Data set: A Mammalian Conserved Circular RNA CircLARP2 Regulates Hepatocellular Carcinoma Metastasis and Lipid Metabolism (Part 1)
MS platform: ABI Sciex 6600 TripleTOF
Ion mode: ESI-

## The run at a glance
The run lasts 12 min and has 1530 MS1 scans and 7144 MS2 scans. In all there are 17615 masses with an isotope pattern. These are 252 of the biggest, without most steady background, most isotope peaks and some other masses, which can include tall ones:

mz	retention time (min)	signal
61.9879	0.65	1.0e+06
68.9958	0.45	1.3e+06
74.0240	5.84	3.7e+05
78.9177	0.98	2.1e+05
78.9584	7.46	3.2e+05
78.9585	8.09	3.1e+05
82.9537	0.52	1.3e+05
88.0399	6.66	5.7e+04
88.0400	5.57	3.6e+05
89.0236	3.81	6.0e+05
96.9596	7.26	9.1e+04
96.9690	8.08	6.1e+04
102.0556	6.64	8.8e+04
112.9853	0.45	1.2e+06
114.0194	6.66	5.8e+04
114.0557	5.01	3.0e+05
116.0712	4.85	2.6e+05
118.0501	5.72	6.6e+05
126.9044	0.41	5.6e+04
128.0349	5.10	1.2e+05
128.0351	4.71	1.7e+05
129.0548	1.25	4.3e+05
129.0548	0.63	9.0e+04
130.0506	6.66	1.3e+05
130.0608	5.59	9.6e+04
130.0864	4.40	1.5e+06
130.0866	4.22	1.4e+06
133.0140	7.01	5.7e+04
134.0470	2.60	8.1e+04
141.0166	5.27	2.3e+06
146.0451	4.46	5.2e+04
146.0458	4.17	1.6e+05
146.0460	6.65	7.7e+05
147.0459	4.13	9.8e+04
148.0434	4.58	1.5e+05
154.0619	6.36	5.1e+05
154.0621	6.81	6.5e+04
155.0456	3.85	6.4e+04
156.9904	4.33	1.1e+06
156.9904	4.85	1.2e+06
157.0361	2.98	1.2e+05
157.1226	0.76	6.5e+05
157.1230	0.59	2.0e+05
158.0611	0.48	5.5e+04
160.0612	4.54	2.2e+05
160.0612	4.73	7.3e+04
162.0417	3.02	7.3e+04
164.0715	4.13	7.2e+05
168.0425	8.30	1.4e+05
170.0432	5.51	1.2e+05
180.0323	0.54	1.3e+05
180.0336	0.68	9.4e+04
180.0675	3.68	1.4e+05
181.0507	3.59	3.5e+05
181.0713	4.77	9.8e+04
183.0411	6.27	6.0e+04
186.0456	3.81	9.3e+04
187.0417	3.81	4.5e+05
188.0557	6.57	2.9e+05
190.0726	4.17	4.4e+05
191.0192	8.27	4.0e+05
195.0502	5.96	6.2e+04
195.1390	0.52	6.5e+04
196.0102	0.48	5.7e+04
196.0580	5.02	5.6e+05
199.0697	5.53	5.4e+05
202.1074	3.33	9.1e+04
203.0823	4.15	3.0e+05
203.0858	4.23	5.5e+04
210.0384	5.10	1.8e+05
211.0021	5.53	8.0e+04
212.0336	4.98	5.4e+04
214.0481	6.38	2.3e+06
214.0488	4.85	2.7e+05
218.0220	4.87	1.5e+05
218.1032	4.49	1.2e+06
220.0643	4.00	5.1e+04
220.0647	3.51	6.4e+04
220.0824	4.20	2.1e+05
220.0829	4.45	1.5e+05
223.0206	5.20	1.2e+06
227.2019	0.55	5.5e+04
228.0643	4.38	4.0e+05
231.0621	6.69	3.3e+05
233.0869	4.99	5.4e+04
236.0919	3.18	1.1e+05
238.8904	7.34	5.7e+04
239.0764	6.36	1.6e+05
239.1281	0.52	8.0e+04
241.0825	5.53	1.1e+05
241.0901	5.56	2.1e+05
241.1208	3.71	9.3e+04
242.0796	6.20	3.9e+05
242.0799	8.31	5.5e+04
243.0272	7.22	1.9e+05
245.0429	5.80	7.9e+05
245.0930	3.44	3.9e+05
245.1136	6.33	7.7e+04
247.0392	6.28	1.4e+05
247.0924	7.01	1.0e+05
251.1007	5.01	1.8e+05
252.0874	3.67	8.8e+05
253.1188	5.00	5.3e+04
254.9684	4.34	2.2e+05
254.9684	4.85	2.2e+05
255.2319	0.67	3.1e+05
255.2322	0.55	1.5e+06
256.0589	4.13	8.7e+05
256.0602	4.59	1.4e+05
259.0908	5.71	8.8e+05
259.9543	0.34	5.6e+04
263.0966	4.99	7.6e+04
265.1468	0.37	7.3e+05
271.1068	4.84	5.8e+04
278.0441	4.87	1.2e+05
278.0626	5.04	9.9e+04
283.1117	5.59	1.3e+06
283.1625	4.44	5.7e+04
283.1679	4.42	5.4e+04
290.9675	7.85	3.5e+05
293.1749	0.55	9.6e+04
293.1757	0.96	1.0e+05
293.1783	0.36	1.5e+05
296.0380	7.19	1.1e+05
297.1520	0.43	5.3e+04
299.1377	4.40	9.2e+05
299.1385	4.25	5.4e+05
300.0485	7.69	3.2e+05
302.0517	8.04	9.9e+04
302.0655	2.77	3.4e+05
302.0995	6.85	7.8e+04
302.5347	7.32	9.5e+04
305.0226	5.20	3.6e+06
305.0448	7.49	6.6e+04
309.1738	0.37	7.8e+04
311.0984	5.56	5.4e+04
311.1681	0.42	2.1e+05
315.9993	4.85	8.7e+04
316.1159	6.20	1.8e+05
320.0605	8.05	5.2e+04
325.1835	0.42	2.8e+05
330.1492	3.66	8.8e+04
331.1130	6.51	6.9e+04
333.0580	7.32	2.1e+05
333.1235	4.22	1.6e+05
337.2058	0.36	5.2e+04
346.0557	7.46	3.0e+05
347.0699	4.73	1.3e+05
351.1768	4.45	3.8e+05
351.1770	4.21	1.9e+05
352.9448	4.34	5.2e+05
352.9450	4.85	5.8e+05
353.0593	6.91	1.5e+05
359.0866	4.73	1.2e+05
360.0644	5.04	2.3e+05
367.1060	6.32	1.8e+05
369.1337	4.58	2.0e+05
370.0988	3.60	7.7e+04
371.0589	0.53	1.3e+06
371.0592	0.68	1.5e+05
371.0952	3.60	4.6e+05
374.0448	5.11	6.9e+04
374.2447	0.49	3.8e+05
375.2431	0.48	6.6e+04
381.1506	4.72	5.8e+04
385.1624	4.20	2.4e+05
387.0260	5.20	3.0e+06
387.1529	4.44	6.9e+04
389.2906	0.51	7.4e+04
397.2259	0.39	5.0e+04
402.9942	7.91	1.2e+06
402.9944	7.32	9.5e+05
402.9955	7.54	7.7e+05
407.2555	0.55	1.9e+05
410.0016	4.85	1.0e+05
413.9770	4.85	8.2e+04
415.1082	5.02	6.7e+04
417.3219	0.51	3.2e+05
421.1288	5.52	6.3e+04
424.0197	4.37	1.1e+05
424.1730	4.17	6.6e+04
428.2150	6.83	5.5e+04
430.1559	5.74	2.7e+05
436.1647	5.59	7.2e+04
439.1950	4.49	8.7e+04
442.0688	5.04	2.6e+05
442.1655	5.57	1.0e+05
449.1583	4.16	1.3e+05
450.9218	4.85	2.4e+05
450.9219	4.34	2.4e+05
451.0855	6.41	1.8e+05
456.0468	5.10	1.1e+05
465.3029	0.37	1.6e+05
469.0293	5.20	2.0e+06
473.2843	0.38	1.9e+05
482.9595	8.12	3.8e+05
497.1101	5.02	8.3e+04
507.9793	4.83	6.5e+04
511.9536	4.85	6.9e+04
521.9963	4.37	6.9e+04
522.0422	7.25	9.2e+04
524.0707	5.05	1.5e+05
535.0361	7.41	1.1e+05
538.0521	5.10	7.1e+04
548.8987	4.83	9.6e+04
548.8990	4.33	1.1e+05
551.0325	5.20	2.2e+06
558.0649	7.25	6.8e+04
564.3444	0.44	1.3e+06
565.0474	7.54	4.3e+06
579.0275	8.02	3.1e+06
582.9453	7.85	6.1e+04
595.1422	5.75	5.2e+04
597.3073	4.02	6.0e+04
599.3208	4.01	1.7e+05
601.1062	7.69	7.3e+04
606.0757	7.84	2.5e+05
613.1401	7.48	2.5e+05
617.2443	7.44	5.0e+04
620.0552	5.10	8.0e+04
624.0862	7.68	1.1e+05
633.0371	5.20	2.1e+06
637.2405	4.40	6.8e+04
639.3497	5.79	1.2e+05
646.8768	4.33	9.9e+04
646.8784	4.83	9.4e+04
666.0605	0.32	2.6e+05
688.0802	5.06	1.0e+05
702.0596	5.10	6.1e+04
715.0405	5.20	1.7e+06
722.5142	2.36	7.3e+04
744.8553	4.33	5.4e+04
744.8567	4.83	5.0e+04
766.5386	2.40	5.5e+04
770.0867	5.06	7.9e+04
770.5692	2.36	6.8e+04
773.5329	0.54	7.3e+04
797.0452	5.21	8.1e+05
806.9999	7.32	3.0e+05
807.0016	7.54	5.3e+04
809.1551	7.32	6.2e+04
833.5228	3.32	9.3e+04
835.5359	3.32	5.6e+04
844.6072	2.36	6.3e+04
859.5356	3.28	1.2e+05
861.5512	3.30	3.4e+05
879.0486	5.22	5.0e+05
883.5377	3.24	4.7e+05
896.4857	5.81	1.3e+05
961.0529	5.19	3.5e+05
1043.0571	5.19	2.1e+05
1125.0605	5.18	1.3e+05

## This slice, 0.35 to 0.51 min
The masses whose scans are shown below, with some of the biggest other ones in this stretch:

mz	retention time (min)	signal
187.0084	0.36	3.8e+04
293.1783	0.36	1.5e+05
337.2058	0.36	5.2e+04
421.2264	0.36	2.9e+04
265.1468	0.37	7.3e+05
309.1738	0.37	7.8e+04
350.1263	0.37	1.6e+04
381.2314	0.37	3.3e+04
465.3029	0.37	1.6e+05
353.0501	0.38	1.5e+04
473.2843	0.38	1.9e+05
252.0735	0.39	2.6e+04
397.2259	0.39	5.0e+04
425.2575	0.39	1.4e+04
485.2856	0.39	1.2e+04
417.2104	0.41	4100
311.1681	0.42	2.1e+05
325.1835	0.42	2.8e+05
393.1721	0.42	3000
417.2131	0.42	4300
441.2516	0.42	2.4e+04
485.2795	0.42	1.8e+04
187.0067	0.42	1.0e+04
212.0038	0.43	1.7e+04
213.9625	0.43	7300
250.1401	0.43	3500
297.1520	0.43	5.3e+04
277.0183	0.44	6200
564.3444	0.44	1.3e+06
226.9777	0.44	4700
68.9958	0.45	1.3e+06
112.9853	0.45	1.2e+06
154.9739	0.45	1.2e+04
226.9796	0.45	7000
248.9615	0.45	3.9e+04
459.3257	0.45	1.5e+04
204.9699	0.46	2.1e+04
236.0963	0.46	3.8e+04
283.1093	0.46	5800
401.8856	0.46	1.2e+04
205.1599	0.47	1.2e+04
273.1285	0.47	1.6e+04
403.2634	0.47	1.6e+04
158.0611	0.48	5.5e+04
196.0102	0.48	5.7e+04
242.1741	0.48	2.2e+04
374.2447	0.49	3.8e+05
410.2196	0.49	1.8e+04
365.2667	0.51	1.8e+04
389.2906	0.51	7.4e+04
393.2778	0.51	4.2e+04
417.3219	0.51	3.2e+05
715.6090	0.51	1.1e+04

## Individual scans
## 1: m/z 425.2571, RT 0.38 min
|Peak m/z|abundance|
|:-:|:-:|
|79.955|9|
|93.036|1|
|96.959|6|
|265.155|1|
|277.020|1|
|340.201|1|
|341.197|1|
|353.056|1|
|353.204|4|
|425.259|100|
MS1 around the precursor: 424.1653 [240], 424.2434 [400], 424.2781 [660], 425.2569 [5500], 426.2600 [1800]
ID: Composition C20H41O7S-; not identified further. A better scan would help confirm this.

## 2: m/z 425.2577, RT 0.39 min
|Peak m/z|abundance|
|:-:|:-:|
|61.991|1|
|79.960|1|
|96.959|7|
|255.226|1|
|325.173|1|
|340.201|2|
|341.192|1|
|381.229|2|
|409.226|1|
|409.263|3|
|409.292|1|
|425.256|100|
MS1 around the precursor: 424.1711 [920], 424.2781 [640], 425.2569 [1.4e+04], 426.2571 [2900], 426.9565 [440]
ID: Ion C20H41O7S-, likely [M-H]- of C20H42O7S; structure open. Confidence 0.92. Class: Organic sulfuric acids and derivatives.
Possible structures for C20H42O7S [M-H]- (probability): 2-[2-(2-tetradecoxyethoxy)ethoxy]ethyl hydrogen sulfate, CCCCCCCCCCCCCCOCCOCCOCCOS(=O)(=O)O (0.35) | other (0.65)
Peaks: 96.959 HO4S- | 381.229 C18H37O6S- loss of C2H4O | 409.226 C19H37O7S- loss of CH4 | 425.256 C20H41O7S- precursor

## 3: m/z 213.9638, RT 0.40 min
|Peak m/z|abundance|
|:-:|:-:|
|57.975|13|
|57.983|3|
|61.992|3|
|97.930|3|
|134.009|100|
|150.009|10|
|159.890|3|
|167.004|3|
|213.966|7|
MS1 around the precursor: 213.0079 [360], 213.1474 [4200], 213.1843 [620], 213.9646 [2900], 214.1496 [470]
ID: Composition C7H4NO3S2-; not identified further. A better scan would help confirm this. Some main peaks are unassigned, so the spectrum may be mixed.

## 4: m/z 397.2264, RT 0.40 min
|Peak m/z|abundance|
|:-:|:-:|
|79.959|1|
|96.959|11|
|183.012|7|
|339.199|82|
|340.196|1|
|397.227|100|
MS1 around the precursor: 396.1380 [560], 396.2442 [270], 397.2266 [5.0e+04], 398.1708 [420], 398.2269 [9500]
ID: Tentative composition C18H37O7S-. This ion alone may not settle the call.

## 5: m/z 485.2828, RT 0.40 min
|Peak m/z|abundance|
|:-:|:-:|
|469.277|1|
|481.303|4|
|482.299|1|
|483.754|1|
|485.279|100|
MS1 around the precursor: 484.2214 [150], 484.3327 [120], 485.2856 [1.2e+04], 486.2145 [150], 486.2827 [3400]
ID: Tentative composition C22H45O9S-. This ion alone may not settle the call.

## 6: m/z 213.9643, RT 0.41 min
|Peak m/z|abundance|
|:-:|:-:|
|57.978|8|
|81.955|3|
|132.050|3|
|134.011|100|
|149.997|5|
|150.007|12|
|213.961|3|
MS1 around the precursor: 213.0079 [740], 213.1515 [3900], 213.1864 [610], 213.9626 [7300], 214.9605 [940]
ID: Composition C7H4NO3S2-; not identified further. A better scan would help confirm this. Some main peaks are unassigned, so the spectrum may be mixed.

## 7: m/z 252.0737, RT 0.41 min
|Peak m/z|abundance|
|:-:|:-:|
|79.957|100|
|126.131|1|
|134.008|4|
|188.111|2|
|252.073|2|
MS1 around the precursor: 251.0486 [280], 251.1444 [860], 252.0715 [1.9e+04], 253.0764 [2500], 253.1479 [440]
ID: Ion C9H18NO3S2-, likely [M-H]- of C9H19NO3S2; structure open. A better scan would help confirm this. Confidence 0.79.

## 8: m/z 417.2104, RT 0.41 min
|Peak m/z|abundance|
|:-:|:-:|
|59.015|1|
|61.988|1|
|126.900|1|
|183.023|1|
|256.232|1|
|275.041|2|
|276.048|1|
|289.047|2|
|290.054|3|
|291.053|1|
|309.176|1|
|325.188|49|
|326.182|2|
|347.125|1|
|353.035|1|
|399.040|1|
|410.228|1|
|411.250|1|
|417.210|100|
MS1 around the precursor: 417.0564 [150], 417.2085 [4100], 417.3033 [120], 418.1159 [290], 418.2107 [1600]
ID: Tentative composition C18H38ClO6S-. This ion alone may not settle the call.

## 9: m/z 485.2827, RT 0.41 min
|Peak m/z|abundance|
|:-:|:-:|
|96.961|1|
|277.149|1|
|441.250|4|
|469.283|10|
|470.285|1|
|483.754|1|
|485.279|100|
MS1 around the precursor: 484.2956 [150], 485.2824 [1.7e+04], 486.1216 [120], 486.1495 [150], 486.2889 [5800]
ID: Comes out with scan 2, and the two masses fit one molecule, C20H42O7S, as [M-H]- there and [M+CH3COO]- here. That would make the ion C22H45O9S-.

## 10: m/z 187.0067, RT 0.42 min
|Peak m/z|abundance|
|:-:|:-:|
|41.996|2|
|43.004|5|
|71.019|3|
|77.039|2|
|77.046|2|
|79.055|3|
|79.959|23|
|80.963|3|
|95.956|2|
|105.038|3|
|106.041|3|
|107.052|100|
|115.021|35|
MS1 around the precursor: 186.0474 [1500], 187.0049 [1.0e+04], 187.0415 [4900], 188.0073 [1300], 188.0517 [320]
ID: Tentative composition C7H7O4S-. This spectrum alone may not be enough to confirm it. Some main peaks are unassigned, so the spectrum may be mixed.

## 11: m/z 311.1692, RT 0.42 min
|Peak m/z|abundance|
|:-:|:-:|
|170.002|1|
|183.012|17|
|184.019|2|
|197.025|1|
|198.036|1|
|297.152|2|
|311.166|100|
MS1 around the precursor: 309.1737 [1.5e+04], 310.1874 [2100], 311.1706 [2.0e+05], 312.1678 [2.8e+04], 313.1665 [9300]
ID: Ion C17H27O3S-, likely [M-H]- of C17H28O3S; structure open. Confidence 0.99. Class: Benzene and substituted derivatives.
Possible structures for C17H28O3S [M-H]- (probability): 4-undecan-3-ylbenzenesulfonic acid, CCCCCCCCC(CC)c1ccc(S(=O)(=O)O)cc1 (0.13) | 4-undecan-6-ylbenzenesulfonic acid, CCCCCC(CCCCC)c1ccc(S(=O)(=O)O)cc1 (0.11) | C11-LAS, CCCCCCC(CCCC)c1ccc(S(=O)(=O)O)cc1 (0.07) | 4-undecan-2-ylbenzenesulfonic acid, CCCCCCCCCC(C)c1ccc(S(=O)(=O)O)cc1 (0.07) | other (0.62)
Peaks: 183.012 C8H7O3S- | 184.019 C8H8O3S-• | 297.152 C16H25O3S- loss of CH2 | 311.166 C17H27O3S- precursor

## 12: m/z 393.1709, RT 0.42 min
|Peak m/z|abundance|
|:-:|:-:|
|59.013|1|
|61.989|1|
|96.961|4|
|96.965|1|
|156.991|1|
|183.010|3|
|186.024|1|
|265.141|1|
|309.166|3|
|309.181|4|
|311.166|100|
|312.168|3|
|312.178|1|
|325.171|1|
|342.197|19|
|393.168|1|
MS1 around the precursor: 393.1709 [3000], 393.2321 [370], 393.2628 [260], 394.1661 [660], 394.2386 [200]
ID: Appears at about the same time as scan 11, and the two masses fit one molecule, C17H28O3S, as [M-H]- there and [M-H+CH3COONa]- here. Going by this scan only: [M-H+HCOONa]- of C18H30O3S; a weak lead is Dodecylbenzenesulfonic acid, CCCCCCCCCCCCc1ccc(S(=O)(=O)O)cc1 or something close to it. This ion alone may not settle the call. Confidence 0.57.
Peaks: 96.961 HO4S- | 311.166 C15H28NaO3S- loss of C4H2O2 | 393.168 C19H30NaO5S- precursor

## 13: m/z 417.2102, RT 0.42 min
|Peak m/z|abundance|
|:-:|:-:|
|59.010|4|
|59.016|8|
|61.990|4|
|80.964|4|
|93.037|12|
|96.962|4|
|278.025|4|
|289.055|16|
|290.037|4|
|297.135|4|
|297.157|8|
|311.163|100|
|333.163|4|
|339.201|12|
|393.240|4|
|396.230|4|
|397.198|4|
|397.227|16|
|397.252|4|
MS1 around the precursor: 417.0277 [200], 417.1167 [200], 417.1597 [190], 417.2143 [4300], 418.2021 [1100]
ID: Candidate ion formulas, none certain: C24H33O4S- 0.15.

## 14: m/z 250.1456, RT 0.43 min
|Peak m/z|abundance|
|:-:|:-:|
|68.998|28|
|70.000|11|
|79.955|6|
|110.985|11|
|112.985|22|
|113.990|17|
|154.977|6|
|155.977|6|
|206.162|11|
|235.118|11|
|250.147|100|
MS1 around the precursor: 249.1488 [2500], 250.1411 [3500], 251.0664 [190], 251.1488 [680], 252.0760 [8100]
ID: [M-H]- of C14H21NO3; a weak lead is 2,6-Di-tert-butyl-4-nitrophenol, CC(C)(C)c1cc([N+](=O)[O-])cc(C(C)(C)C)c1O or something close to it.

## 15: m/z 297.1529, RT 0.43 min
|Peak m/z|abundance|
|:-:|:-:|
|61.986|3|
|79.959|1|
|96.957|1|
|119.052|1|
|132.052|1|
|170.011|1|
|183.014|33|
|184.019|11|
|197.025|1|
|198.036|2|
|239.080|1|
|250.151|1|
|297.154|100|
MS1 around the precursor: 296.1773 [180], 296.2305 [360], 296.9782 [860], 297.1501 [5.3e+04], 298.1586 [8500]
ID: Elutes with scan 11, which has this ion among its fragments, so it may be a piece formed before the scan. Without that clue: Composition C16H25O3S-; not identified further.

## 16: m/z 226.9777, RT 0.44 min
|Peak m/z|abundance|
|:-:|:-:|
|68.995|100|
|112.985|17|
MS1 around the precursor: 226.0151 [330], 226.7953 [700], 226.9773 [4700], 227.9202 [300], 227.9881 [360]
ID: Composition C4HF6O4-; not identified further. Confidence 0.95.
Peaks: 68.995 CF3- | 112.985 C2F3O2-

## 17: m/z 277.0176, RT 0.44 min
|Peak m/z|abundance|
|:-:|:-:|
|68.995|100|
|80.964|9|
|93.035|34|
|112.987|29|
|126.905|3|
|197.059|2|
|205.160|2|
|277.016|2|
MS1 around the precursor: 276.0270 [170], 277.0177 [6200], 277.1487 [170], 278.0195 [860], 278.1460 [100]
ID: Composition C13H9O5S-; not identified further. A better scan would help confirm this. Some main peaks are unassigned, so the spectrum may be mixed.

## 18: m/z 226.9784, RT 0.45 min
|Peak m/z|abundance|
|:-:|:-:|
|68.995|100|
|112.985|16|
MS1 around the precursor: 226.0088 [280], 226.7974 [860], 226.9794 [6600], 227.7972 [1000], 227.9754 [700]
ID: Composition C4HF6O4-; not identified further. Confidence 0.95.
Peaks: 68.995 CF3- | 112.985 C2F3O2-

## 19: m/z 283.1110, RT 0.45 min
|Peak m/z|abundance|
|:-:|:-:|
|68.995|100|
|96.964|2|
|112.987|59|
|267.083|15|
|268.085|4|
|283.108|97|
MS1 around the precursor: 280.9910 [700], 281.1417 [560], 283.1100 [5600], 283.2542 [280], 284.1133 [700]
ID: Tentative composition C16H15N2O3-. A better scan would help confirm this. Some main peaks are unassigned, so the spectrum may be mixed.

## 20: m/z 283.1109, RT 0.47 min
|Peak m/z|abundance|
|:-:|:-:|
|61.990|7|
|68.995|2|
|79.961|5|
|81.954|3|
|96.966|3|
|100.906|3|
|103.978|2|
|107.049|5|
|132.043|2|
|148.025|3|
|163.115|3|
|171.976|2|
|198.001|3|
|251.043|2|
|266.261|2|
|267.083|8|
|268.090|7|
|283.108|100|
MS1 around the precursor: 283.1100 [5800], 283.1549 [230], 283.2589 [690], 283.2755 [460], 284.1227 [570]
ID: Tentative composition C16H15N2O3-. A better scan would help confirm this.

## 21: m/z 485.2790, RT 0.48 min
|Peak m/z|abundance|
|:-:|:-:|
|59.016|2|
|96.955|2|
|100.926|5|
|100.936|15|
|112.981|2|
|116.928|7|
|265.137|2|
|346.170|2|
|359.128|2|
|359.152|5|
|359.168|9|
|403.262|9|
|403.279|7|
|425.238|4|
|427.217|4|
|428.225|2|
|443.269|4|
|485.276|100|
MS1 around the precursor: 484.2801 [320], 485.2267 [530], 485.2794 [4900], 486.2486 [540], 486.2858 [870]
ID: Elutes with scan 2, and the two masses fit one molecule, C20H42O7S, as [M-H]- there and [M+CH3COO]- here. That would make the ion C22H45O9S-.

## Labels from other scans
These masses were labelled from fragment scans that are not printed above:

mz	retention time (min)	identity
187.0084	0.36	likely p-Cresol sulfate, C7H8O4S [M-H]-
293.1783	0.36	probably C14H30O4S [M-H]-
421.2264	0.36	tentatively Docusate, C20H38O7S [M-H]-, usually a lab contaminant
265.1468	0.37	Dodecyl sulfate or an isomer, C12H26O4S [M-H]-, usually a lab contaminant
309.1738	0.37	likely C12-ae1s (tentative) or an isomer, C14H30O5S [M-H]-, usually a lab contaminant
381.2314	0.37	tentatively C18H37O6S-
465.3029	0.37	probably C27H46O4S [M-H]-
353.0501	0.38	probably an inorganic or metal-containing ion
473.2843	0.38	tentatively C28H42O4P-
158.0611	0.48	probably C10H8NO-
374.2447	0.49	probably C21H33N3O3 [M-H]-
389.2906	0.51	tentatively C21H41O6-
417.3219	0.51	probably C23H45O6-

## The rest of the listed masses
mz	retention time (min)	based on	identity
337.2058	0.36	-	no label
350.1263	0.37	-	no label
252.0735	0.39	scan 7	probably C9H19NO3S2 [M-H]-
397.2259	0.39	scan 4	tentatively C18H37O7S-
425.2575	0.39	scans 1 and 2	probably C20H42O7S [M-H]-
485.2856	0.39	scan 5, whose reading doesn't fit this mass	no label
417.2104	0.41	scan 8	tentatively C18H38ClO6S-
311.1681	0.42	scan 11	probably C17H28O3S [M-H]-
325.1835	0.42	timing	probably [M-H]- of the molecule that gives 393.1721 (tentatively Dodecylbenzenesulfonic acid or an isomer), usually a lab contaminant
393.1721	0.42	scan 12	tentatively Dodecylbenzenesulfonic acid or an isomer, C18H30O3S [M-H+HCOONa]-, usually a lab contaminant
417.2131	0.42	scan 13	no label
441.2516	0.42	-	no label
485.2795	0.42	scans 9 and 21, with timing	probably [M+CH3COO]- of the molecule that gives 425.2575 (C20H42O7S)
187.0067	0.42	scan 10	tentatively C7H7O4S- (the spectrum may be mixed)
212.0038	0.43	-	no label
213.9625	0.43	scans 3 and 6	probably C7H4NO3S2- (the spectrum may be mixed)
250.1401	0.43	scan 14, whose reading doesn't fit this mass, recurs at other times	no label (perhaps background, or a peak's tail)
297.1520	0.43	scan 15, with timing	C16H25O3S-, probably an in-source fragment of the molecule that gives 311.1681 (C17H28O3S)
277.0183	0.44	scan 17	probably C13H9O5S- (the spectrum may be mixed)
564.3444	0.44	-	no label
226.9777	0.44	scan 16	C4HF6O4-
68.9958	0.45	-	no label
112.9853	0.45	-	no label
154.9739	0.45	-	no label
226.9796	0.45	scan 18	C4HF6O4-
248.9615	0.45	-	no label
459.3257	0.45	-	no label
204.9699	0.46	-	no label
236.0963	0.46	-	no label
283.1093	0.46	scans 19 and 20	tentatively C16H15N2O3- (the spectrum may be mixed)
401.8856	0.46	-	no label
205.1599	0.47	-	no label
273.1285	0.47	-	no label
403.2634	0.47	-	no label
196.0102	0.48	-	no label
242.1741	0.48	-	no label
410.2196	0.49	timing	probably [M+Cl]- of the molecule that gives 374.2447 (C21H33N3O3)
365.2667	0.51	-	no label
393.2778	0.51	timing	probably [M+Cl]- of the molecule that gives 417.3219 (C21H42O4)
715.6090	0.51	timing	probably [2M-H]- of the molecule that gives 417.3219 (C21H42O4)

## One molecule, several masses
- At 0.39 min, 2 masses probably come from one molecule, C20H42O7S: 425.2575 [M-H]- and 485.2795 [M+CH3COO]-.
- At 0.42 min, 2 masses probably come from one molecule, tentatively Dodecylbenzenesulfonic acid or an isomer (C18H30O3S), usually a lab contaminant: 393.1721 [M-H+HCOONa]- and 325.1835 [M-H]-.
- At 0.42 min, 2 masses probably come from one molecule, C17H28O3S: 311.1681 [M-H]- and 297.1520 fragment.
- At 0.49 min, 2 masses probably come from one molecule, C21H33N3O3: 374.2447 [M-H]- and 410.2196 [M+Cl]-.
- At 0.51 min, 3 masses probably come from one molecule, C21H42O4: 417.3219 [M+CH3COO]-, 393.2778 [M+Cl]- and 715.6090 [2M-H]-.